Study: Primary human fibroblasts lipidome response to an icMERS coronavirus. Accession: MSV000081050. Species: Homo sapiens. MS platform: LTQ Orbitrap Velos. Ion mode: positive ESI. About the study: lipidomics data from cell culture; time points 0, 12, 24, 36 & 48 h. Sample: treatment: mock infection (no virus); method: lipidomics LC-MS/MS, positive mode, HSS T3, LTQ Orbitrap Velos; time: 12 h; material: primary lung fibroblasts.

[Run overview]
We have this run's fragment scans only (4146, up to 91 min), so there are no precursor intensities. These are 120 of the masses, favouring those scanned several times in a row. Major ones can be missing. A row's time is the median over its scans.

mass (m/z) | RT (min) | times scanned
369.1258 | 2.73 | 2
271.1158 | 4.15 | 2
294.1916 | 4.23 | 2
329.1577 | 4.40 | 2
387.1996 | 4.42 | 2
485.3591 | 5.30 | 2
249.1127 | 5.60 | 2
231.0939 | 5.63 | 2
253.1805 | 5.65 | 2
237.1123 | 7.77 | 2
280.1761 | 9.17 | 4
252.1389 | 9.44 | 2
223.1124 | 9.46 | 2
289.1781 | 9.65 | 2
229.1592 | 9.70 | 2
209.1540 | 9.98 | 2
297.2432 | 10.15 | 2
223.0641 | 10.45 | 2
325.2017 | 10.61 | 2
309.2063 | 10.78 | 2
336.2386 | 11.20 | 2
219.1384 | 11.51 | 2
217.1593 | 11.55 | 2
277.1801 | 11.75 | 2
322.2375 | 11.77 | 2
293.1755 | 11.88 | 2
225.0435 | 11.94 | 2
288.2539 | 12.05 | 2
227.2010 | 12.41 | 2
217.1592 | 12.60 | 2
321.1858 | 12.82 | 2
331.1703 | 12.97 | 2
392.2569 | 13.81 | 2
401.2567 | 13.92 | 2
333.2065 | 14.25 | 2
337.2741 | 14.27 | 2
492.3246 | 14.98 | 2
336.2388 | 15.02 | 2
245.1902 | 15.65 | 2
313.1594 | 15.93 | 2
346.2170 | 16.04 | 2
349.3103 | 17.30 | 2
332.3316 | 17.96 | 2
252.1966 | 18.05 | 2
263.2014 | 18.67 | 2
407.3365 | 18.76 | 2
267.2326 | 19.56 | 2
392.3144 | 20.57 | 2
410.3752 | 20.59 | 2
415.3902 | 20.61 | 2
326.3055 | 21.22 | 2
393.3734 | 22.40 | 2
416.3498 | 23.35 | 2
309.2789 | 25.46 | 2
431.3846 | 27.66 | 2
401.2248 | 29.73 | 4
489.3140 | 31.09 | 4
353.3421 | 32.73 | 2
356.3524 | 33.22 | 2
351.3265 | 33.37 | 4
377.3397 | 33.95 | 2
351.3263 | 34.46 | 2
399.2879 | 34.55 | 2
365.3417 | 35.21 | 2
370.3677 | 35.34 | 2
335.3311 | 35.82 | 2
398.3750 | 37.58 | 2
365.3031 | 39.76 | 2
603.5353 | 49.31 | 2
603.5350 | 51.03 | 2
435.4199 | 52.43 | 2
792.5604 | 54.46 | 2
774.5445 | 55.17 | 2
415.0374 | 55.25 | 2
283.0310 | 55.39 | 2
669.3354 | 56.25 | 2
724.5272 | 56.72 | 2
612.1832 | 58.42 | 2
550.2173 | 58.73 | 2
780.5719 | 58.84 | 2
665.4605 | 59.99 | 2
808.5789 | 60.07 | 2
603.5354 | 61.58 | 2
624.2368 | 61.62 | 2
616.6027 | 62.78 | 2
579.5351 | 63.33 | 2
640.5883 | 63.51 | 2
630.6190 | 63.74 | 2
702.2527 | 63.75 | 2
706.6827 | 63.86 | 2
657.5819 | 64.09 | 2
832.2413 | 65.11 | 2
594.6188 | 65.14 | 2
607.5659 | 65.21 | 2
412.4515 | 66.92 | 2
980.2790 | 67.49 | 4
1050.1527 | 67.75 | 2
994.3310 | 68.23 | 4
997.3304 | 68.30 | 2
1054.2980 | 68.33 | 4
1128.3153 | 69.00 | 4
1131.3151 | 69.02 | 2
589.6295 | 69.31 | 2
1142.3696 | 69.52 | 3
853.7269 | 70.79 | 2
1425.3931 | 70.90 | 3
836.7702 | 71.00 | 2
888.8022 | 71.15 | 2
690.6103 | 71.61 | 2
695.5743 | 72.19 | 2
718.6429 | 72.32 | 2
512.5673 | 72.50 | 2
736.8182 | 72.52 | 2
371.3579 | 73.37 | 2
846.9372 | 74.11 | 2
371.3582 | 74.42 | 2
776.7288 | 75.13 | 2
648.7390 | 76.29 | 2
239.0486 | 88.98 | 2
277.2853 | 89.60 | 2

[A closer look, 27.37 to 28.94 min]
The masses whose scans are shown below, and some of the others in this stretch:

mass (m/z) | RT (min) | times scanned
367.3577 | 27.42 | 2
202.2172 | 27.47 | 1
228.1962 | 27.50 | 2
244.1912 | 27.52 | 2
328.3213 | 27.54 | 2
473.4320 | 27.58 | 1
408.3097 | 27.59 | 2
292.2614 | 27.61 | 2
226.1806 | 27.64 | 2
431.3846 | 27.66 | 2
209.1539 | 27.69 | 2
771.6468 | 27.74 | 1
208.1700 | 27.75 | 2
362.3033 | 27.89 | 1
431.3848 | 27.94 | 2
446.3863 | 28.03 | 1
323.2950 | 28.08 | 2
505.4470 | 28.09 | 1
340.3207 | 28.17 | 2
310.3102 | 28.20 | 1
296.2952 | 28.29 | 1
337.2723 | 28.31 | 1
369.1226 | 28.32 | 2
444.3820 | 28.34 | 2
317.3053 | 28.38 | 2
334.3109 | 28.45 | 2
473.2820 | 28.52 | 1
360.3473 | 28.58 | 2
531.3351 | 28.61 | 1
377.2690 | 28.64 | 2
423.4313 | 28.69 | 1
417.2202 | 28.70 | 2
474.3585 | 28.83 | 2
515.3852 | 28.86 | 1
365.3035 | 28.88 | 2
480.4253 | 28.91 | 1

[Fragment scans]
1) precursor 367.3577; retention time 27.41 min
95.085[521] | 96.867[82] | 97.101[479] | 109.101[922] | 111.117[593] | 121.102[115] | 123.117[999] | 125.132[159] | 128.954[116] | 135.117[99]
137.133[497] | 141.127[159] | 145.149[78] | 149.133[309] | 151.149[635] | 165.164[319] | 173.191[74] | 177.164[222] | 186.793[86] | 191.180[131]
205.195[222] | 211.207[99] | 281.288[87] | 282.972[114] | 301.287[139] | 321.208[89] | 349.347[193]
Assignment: Ion C24H47O2+, likely [M+H]+ of C24H46O2; structure open. Estimated probability 0.93.
Peak formulas, by exact mass: 349.347: C24H45O+; 191.180: C14H23+; 177.164: C13H21+; 173.191: C11H25O+; 165.164: C12H21+; 151.149: C11H19+; 149.133: C11H17+; 141.127: C9H17O+; 137.133: C10H17+; 135.117: C10H15+; 125.132: C9H17+; 123.117: C9H15+; 121.102: C9H13+; 111.117: C8H15+; 109.101: C8H13+; 97.101: C7H13+; 95.085: C7H11+

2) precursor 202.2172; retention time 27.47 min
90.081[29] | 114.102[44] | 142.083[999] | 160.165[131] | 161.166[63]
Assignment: Tentative composition C12H28NO+. Some main peaks are unassigned, so the spectrum may be mixed.

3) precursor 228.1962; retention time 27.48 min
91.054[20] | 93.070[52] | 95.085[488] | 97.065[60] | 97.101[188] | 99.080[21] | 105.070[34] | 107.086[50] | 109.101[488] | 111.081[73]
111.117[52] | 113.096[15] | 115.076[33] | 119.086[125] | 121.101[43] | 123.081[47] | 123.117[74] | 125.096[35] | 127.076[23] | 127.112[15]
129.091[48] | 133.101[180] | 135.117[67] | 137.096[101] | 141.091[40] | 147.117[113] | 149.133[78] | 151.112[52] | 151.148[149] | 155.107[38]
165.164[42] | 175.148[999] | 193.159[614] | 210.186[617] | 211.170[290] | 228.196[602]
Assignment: The ion is C13H26NO2+. Estimated probability 1.00. Likely class: Fatty Acyls.
Peak formulas, by exact mass: 228.196: C13H26NO2+ (precursor); 211.170: C13H23O2+; 210.186: C13H24NO+; 193.159: C13H21O+; 175.148: C13H19+; 165.164: C12H21+; 151.148: C11H19+; 151.112: C10H15O+; 149.133: C11H17+; 147.117: C11H15+; 141.091: C8H13O2+; 135.117: C10H15+; 133.101: C10H13+; 129.091: C7H13O2+; 123.117: C9H15+; 123.081: C8H11O+; 121.101: C9H13+; 119.086: C9H11+; 111.117: C8H15+; 111.081: C7H11O+; 109.101: C8H13+; 107.086: C8H11+; 97.101: C7H13+; 97.065: C6H9O+; 95.085: C7H11+; 93.070: C7H9+

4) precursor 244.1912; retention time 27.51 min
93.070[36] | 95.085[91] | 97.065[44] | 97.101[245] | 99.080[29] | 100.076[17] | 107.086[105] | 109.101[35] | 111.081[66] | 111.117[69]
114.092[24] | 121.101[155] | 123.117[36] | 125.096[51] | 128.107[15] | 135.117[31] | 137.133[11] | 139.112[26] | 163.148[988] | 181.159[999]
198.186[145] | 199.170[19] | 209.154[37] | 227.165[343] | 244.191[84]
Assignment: The ion is C13H26NO3+. Estimated probability 1.00.
Peak formulas, by exact mass: 244.191: C13H26NO3+ (precursor); 227.165: C13H23O3+; 198.186: C12H24NO+; 181.159: C12H21O+; 163.148: C12H19+; 125.096: C8H13O+; 121.101: C9H13+; 111.117: C8H15+; 111.081: C7H11O+; 107.086: C8H11+; 97.101: C7H13+; 97.065: C6H9O+; 95.085: C7H11+

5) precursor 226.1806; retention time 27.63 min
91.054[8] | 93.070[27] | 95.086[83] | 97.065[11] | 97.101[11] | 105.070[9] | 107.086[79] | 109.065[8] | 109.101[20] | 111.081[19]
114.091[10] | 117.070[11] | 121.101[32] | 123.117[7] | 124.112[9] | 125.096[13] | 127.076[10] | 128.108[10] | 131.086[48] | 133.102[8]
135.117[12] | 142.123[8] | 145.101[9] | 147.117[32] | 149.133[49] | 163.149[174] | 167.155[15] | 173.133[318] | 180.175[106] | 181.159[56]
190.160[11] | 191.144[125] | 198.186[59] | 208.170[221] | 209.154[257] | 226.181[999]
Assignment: The ion is C13H24NO2+. Estimated probability 1.00.
Peak formulas, by exact mass: 226.181: C13H24NO2+ (precursor); 209.154: C13H21O2+; 208.170: C13H22NO+; 198.186: C12H24NO+; 191.144: C13H19O+; 181.159: C12H21O+; 180.175: C12H22N+; 173.133: C13H17+; 163.149: C12H19+; 149.133: C11H17+; 147.117: C11H15+; 131.086: C10H11+; 125.096: C8H13O+; 121.101: C9H13+; 111.081: C7H11O+; 109.101: C8H13+; 107.086: C8H11+; 95.086: C7H11+; 93.070: C7H9+

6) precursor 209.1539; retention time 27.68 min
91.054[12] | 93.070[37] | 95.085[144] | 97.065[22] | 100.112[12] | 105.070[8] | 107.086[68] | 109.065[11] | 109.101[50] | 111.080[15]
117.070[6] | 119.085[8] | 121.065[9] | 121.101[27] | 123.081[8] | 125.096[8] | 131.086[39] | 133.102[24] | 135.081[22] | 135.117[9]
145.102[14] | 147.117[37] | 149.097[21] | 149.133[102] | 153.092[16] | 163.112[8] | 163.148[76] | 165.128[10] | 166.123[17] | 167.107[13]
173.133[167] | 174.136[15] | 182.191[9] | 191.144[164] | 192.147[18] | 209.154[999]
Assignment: The ion is C13H21O2+. Estimated probability 1.00.
Peak formulas, by exact mass: 209.154: C13H21O2+ (precursor); 191.144: C13H19O+; 173.133: C13H17+; 167.107: C10H15O2+; 165.128: C11H17O+; 163.148: C12H19+; 163.112: C11H15O+; 153.092: C9H13O2+; 149.133: C11H17+; 149.097: C10H13O+; 147.117: C11H15+; 145.102: C11H13+; 135.117: C10H15+; 135.081: C9H11O+; 133.102: C10H13+; 131.086: C10H11+; 125.096: C8H13O+; 123.081: C8H11O+; 121.101: C9H13+; 121.065: C8H9O+; 119.085: C9H11+; 111.080: C7H11O+; 109.101: C8H13+; 109.065: C7H9O+; 107.086: C8H11+; 105.070: C8H9+; 97.065: C6H9O+; 95.085: C7H11+; 93.070: C7H9+; 91.054: C7H7+

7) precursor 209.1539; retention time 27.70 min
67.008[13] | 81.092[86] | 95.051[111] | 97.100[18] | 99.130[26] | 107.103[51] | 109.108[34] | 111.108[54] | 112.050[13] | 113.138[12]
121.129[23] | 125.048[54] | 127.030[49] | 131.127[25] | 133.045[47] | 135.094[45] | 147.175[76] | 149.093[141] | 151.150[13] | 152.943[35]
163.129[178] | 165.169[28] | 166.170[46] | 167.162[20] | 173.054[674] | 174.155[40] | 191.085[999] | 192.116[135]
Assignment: The ion is C13H21O2+. This scan alone may not settle the call. Some main peaks are unassigned, so the spectrum may be mixed.

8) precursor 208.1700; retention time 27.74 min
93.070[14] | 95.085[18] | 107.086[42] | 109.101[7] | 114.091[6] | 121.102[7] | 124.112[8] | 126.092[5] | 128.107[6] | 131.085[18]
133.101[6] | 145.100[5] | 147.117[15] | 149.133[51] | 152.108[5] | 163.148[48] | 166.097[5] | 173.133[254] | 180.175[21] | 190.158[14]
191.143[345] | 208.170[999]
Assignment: The ion is C13H22NO+. Estimated probability 0.99.
Peak formulas, by exact mass: 208.170: C13H22NO+ (precursor); 191.143: C13H19O+; 180.175: C12H22N+; 173.133: C13H17+; 163.148: C12H19+; 149.133: C11H17+; 147.117: C11H15+; 131.085: C10H11+; 107.086: C8H11+; 95.085: C7H11+; 93.070: C7H9+

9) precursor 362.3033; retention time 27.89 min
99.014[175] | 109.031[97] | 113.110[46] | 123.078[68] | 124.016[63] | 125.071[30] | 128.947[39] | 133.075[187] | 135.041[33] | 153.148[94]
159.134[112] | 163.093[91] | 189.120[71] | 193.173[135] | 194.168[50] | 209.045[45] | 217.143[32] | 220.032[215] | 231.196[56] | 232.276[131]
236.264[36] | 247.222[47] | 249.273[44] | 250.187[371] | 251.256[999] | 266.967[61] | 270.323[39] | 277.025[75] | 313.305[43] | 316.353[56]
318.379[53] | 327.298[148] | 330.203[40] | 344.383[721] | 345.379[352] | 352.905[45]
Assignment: The ion is C21H41NNaO2+. Another ion of the same compound would help confirm this.

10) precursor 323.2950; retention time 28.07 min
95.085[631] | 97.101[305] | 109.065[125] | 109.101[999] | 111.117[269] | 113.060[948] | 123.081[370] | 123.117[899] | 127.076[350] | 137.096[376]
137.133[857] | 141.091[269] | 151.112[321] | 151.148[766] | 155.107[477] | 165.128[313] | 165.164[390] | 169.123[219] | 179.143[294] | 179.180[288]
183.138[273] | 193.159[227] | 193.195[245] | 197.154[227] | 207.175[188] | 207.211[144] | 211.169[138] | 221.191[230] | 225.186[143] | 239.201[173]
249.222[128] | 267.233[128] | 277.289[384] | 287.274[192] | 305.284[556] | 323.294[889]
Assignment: Ion C21H39O2+, likely [M+H]+ of C21H38O2; structure open. Estimated probability 0.81.
Chance of each structure for C21H38O2 [M+H]+: 3-Hexadecyl-5-methylfuran-2(5H)-one, CCCCCCCCCCCCCCCCC1=CC(C)OC1=O (16%); none of these (84%)
Peak formulas, by exact mass: 323.294: C21H39O2+ (precursor); 305.284: C21H37O+; 287.274: C21H35+; 277.289: C20H37+; 267.233: C17H31O2+; 249.222: C17H29O+; 239.201: C15H27O2+; 225.186: C14H25O2+; 221.191: C15H25O+; 211.169: C13H23O2+; 207.211: C15H27+; 207.175: C14H23O+; 197.154: C12H21O2+; 193.195: C14H25+; 193.159: C13H21O+; 183.138: C11H19O2+; 179.180: C13H23+; 179.143: C12H19O+; 169.123: C10H17O2+; 165.164: C12H21+; 165.128: C11H17O+; 155.107: C9H15O2+; 151.148: C11H19+; 151.112: C10H15O+; 141.091: C8H13O2+; 137.133: C10H17+; 137.096: C9H13O+; 127.076: C7H11O2+; 123.117: C9H15+; 123.081: C8H11O+; 113.060: C6H9O2+; 111.117: C8H15+; 109.101: C8H13+; 109.065: C7H9O+; 97.101: C7H13+; 95.085: C7H11+

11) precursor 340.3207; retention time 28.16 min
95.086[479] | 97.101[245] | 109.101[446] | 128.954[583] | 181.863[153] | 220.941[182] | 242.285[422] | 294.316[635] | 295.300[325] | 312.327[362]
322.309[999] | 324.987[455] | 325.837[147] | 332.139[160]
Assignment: The ion is C21H42NO2+. Estimated probability 0.99.
Peak formulas, by exact mass: 322.309: C21H40NO+; 312.327: C20H42NO+; 295.300: C20H39O+; 294.316: C20H40N+; 242.285: C16H36N+; 109.101: C8H13+; 97.101: C7H13+; 95.086: C7H11+

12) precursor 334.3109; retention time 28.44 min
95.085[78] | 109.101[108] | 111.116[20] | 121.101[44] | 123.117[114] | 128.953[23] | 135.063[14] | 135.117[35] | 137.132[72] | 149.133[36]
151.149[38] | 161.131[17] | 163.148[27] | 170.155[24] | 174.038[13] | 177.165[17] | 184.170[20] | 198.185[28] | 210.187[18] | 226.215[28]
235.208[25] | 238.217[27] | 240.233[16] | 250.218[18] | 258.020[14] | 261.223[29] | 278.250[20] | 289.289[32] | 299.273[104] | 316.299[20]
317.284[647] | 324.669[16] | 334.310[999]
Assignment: The ion is C22H40NO+. Estimated probability 1.00.
Peak formulas, by exact mass: 334.310: C22H40NO+ (precursor); 317.284: C22H37O+; 299.273: C22H35+; 289.289: C21H37+; 261.223: C18H29O+; 238.217: C15H28NO+; 198.185: C12H24NO+; 163.148: C12H19+; 151.149: C11H19+; 149.133: C11H17+; 137.132: C10H17+; 135.117: C10H15+; 123.117: C9H15+; 121.101: C9H13+; 109.101: C8H13+; 95.085: C7H11+

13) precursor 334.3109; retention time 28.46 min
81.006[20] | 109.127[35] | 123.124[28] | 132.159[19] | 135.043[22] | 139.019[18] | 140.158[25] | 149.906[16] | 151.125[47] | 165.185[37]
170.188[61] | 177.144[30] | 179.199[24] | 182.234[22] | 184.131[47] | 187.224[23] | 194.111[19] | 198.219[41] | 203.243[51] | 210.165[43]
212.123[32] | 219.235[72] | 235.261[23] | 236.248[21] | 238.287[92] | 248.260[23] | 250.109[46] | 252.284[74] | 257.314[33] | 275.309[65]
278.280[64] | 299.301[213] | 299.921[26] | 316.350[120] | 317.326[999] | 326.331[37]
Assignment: Tentative composition C22H40NO+. Some main peaks are unassigned, so the spectrum may be mixed.

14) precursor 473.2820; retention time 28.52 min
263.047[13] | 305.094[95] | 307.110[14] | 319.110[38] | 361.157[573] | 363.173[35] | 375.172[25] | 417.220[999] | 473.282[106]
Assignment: Ion C28H42O4P+, likely [M+H]+ of C28H41O4P; structure open. Estimated probability 0.92. Likely class: Organic phosphoric acids and derivatives.
Chance of each structure for C28H41O4P [M+H]+: CC(C)(C)c1cc2c(c(C(C)(C)C)c1)OP(=O)(O)Oc1c-2cc(C(C)(C)C)cc1C(C)(C)C (44%); CCCc1cc2c(c(C(C)(C)C)c1)OP(=O)(O)Oc1c(cc(CCC)cc1C(C)(C)C)CC2 (3%); none of these (53%)
Peak formulas, by exact mass: 473.282: C28H42O4P+ (precursor); 417.220: C24H34O4P+; 361.157: C20H26O4P+; 305.094: C16H18O4P+

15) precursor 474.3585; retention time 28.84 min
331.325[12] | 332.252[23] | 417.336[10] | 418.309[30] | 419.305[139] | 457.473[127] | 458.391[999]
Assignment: Tentative composition C29H48NO4+. Some main peaks are unassigned, so the spectrum may be mixed.

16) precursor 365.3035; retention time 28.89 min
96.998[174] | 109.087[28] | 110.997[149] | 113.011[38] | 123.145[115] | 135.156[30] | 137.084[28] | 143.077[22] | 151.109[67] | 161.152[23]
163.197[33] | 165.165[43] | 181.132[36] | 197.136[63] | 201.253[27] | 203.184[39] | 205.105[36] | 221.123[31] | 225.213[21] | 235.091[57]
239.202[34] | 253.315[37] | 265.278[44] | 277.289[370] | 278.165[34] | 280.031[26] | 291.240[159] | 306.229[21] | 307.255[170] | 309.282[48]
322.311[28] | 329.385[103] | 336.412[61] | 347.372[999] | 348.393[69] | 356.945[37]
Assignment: Tentative composition C21H42NaO3+. Another ion of the same compound would help confirm this. Some main peaks are unassigned, so the spectrum may be mixed.

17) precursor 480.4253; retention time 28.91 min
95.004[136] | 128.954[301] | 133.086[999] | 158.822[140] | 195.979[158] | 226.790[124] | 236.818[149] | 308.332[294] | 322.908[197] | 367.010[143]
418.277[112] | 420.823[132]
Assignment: Tentative composition C26H58NO6+. This scan alone may not settle the call.

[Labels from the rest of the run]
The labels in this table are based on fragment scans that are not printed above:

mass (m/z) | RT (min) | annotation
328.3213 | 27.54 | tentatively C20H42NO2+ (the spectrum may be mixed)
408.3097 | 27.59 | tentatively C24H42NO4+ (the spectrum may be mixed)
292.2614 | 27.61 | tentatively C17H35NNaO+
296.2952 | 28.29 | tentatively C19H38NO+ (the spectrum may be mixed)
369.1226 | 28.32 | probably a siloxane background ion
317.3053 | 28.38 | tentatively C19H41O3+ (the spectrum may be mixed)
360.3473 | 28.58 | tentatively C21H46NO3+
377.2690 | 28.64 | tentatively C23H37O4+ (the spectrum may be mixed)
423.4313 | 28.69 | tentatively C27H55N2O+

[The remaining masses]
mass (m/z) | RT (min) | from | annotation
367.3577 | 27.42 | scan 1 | probably C24H46O2 [M+H]+
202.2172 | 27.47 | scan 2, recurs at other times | tentatively C12H28NO+ (the spectrum may be mixed) (perhaps background, or a peak's tail)
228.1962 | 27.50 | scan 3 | C13H26NO2+
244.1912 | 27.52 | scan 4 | C13H26NO3+
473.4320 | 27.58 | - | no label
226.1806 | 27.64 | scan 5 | C13H24NO2+
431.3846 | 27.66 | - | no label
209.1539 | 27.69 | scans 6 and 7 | C13H21O2+
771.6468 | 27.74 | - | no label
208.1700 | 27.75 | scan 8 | C13H22NO+
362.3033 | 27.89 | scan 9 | probably C21H41NNaO2+
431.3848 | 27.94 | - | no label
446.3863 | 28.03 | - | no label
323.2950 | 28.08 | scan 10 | probably C21H38O2 [M+H]+
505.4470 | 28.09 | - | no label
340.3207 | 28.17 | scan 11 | C21H42NO2+
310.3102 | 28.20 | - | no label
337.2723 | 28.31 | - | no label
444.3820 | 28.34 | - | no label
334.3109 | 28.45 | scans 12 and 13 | C22H40NO+
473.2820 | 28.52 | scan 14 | probably C28H41O4P [M+H]+
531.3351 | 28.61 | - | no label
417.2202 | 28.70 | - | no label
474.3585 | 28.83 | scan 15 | tentatively C29H48NO4+ (the spectrum may be mixed)
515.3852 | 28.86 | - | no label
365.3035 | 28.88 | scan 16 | tentatively C21H42NaO3+ (the spectrum may be mixed)
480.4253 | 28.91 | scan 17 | tentatively C26H58NO6+